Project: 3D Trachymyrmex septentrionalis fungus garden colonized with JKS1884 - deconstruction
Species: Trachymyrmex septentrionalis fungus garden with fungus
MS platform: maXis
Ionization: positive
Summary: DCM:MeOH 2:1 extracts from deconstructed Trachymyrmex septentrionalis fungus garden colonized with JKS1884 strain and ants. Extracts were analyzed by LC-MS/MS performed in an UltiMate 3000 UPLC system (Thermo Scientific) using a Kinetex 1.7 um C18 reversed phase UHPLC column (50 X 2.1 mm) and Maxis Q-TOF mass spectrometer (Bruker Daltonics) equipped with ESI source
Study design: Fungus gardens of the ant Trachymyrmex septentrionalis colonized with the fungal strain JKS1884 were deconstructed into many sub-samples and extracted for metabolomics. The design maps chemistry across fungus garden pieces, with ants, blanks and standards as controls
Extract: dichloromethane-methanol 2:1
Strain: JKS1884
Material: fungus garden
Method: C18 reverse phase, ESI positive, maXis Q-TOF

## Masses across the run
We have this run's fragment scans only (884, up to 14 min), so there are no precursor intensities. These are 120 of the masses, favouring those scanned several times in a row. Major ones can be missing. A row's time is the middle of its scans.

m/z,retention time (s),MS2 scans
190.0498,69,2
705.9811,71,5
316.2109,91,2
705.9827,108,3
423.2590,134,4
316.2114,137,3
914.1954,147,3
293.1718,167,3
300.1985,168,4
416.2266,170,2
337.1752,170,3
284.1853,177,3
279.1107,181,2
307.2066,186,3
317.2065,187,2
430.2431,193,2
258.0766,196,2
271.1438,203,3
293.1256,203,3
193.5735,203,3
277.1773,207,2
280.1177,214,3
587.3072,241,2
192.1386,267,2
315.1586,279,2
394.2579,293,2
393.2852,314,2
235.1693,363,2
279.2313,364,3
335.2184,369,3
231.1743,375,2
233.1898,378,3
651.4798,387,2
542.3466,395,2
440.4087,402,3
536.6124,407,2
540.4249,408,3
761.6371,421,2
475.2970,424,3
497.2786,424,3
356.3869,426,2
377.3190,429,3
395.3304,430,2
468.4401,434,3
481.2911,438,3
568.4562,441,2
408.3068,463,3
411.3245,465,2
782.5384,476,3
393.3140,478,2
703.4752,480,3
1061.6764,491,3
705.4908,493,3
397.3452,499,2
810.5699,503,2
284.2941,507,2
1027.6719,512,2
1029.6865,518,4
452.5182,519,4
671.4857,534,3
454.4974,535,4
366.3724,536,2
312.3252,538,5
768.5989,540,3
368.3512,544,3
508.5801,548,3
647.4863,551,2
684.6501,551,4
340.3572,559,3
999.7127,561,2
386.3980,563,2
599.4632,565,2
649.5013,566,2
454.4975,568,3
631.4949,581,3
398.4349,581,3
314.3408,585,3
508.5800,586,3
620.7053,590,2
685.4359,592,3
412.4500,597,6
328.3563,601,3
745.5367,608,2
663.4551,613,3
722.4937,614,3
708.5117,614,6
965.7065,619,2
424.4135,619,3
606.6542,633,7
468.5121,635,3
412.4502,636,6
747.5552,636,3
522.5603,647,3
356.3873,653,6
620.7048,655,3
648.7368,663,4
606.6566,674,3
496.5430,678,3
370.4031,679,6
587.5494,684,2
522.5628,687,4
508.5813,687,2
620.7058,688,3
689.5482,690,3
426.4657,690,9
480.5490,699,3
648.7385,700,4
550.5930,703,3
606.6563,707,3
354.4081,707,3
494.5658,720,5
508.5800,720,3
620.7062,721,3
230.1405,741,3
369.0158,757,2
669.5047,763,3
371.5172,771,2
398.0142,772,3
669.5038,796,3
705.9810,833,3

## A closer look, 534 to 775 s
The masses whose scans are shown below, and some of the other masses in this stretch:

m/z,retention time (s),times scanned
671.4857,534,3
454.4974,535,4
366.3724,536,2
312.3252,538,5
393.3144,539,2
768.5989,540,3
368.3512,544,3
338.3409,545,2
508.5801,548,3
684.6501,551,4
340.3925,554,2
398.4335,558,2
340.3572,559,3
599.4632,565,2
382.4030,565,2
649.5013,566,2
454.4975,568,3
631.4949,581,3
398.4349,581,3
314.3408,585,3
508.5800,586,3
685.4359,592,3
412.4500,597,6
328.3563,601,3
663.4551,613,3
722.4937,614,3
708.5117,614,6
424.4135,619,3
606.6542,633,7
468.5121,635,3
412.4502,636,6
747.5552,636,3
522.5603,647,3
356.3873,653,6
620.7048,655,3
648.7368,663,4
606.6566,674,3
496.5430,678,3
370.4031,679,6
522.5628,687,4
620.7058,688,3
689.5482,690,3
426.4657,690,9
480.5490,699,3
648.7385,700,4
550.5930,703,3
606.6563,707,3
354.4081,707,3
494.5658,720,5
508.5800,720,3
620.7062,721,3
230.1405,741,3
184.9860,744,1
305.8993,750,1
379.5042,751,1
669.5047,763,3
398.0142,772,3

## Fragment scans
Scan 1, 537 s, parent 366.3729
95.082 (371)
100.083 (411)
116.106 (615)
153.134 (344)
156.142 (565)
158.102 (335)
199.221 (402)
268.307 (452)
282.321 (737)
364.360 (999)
Tentative composition C24H48NO+. A better scan would help confirm this. Some main peaks are unassigned, so the spectrum may be mixed.

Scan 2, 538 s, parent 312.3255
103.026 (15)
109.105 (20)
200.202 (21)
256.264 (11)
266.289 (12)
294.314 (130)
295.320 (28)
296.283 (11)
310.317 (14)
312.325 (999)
Likely formula C20H41NO ([M+H]+, ion C20H42NO+).

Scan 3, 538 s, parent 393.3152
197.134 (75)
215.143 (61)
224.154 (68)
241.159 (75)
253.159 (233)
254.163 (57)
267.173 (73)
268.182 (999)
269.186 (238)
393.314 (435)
Tentative composition C28H41O+. A better scan would help confirm this. (p = 0.73).
Assigned peaks:
  215.143: C15H19O+
  241.159: C17H21O+
  253.159: C18H21O+
  267.173: C19H23O+
  268.182: C19H24O+•
  393.314: C28H41O+ (precursor)
Structure candidates, most likely first:
  1alpha,25-dihydroxyvitamin D2, C=C1C(=CC=C2CCCC3(C)C2CCC3C(C)C=CC(C)C(C)(C)O)CC(O)CC1O as [M+H-2H2O]+, p=0.14
  ergosta-7,9(11),22-trien-3beta,5beta,6beta-triol, CC(C)C(C)C=CC(C)C1CCC2C3=CC(O)C4(O)CC(O)CCC4(C)C3=CCC21C as [M+H-2H2O]+, p=0.04
  C=C(C=CC(C)C1CCC2C3=CC=C4CCCCC4(C)C3CCC21C)C(C)C=O as [M+H]+, p=0.03
  other, p=0.79

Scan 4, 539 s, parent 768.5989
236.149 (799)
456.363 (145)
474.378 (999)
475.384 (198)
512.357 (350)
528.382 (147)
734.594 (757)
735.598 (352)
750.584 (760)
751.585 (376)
Formula: undetermined. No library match.

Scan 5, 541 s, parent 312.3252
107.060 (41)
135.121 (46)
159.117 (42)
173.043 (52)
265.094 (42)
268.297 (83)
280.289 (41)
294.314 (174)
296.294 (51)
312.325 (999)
Tentative composition C20H42NO+.

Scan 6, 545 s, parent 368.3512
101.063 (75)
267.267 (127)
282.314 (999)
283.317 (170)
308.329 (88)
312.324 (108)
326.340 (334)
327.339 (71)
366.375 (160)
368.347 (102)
Tentative composition C23H46NO2+. A better scan would help confirm this.

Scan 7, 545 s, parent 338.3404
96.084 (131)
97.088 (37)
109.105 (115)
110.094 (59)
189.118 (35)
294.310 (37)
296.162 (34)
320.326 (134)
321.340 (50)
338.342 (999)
Composition C22H44NO+; not identified further. A better scan would help confirm this.

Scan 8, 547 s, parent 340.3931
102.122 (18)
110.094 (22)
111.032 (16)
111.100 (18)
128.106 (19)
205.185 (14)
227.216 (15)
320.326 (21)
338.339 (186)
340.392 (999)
Tentative composition C23H50N+. A better scan would help confirm this.

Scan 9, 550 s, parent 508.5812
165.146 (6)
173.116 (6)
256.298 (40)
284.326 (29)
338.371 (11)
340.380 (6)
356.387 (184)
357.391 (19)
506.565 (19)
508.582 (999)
Composition C35H74N+; not identified further. A better scan would help confirm this.

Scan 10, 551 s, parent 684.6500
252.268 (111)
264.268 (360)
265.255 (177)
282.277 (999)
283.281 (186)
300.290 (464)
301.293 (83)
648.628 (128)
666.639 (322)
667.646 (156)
Composition C42H86NO5+; not identified further. (p = 1.00).
Assigned peaks:
  252.268: C17H34N+
  264.268: C18H34N+
  265.255: C18H33O+
  300.290: C18H38NO2+
  648.628: C42H82NO3+ (loss of 2 H2O)
  666.639: C42H84NO4+ (loss of H2O)

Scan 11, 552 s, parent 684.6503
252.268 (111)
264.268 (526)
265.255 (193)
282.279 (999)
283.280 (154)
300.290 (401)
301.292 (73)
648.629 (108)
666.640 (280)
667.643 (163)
A weak lead: Cer 42:0;O4, C42H85NO5, [M+H]+. (p = 0.53).
Assigned peaks:
  252.268: C17H34N+
  264.268: C18H34N+
  282.279: C18H36NO+
  300.290: C18H38NO2+
  648.629: C42H82NO3+ (loss of 2 H2O)
  666.640: C42H84NO4+ (loss of H2O)

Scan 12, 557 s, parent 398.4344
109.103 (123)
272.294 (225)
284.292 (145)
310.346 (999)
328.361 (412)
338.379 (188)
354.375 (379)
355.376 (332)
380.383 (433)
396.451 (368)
Tentative composition C26H56NO+. A better scan would help confirm this.

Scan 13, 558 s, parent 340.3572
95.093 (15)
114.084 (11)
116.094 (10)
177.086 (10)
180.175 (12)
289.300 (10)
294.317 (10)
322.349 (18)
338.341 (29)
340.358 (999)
Tentative composition C22H46NO+.

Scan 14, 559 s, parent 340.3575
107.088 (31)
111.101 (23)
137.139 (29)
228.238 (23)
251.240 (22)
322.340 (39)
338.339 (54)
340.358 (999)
Composition C22H46NO+; not identified further. A better scan would help confirm this.

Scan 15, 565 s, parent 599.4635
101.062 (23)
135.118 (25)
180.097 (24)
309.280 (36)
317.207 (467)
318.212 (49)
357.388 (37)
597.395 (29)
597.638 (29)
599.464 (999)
Tentative composition C38H63O5+. A better scan would help confirm this.

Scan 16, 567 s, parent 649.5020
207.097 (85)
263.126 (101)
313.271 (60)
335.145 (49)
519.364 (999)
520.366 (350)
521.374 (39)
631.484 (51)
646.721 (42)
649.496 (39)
Tentative composition C37H70NaO7+. A better scan would help confirm this. (p = 0.74).
Assigned peaks:
  263.126: C13H20NaO4+
  519.364: C29H52NaO6+
  649.496: C37H70NaO7+ (precursor)

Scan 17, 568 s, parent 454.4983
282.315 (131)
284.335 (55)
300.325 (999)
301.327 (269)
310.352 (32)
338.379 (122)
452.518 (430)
Tentative composition C30H64NO+. (p = 0.81).
Assigned peaks:
  282.315: C19H40N+
  300.325: C19H42NO+
  338.379: C23H48N+

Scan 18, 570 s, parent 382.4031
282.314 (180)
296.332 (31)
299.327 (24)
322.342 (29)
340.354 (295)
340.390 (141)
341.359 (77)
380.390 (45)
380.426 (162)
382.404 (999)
Tentative composition C25H52NO+. A better scan would help confirm this.

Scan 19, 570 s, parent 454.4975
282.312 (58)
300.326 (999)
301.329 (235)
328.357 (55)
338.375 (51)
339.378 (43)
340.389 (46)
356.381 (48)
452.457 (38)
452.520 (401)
Tentative composition C30H64NO+. (p = 0.81).
Assigned peaks:
  300.326: C19H42NO+
  328.357: C21H46NO+

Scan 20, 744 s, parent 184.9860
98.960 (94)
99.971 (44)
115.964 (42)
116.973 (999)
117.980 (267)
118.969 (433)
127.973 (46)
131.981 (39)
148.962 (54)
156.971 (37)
Likely inorganic or metal-containing ion. (p = 0.80)

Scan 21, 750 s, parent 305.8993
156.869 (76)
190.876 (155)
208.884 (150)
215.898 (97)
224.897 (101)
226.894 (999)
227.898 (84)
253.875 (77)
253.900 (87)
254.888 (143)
Likely inorganic or metal-containing ion. (p = 0.80)

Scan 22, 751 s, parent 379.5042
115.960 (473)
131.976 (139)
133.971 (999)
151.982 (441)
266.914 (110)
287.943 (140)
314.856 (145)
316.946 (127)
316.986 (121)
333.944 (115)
Likely inorganic or metal-containing ion. (p = 0.65)

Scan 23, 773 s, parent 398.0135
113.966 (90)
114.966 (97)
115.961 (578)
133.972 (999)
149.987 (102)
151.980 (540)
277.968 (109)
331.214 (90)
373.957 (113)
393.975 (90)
Likely inorganic or metal-containing ion. (p = 0.80)

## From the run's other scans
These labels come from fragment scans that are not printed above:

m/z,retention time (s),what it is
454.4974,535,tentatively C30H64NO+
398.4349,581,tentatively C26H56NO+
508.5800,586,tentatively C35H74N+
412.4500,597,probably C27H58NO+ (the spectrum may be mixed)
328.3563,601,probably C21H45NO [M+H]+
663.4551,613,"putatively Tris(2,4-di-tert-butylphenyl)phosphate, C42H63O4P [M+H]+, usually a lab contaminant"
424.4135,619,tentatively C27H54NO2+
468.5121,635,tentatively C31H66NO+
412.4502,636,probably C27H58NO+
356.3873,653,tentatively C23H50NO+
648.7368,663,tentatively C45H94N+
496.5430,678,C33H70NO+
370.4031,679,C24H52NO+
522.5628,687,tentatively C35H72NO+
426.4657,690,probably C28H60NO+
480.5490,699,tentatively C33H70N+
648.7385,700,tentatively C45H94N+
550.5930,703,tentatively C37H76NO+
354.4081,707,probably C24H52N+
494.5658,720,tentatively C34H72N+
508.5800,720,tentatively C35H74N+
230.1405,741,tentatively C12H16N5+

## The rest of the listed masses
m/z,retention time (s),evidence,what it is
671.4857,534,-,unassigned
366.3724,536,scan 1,tentatively C24H48NO+ (the spectrum may be mixed)
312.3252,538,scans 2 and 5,probably C20H41NO [M+H]+
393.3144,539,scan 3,tentatively C28H41O+
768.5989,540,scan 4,unassigned
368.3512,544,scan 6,tentatively C23H46NO2+
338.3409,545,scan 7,probably C22H44NO+
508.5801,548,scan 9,probably C35H74N+
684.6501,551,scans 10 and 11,"tentatively Cer 42:0;O4, C42H85NO5 [M+H]+"
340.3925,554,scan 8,tentatively C23H50N+
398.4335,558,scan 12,tentatively C26H56NO+
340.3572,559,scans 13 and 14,tentatively C22H46NO+
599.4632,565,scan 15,tentatively C38H63O5+
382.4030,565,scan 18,tentatively C25H52NO+
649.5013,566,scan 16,tentatively C37H70NaO7+
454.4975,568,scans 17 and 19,tentatively C30H64NO+
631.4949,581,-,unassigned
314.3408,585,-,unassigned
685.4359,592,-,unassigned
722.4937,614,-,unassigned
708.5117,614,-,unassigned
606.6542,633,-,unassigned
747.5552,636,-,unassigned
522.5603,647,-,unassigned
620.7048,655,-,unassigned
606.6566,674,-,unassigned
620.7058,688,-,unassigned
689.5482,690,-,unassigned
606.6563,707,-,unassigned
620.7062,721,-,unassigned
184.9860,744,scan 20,probably an inorganic or metal-containing ion
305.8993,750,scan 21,probably an inorganic or metal-containing ion
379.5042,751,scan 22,probably an inorganic or metal-containing ion
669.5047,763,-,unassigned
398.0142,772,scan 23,probably an inorganic or metal-containing ion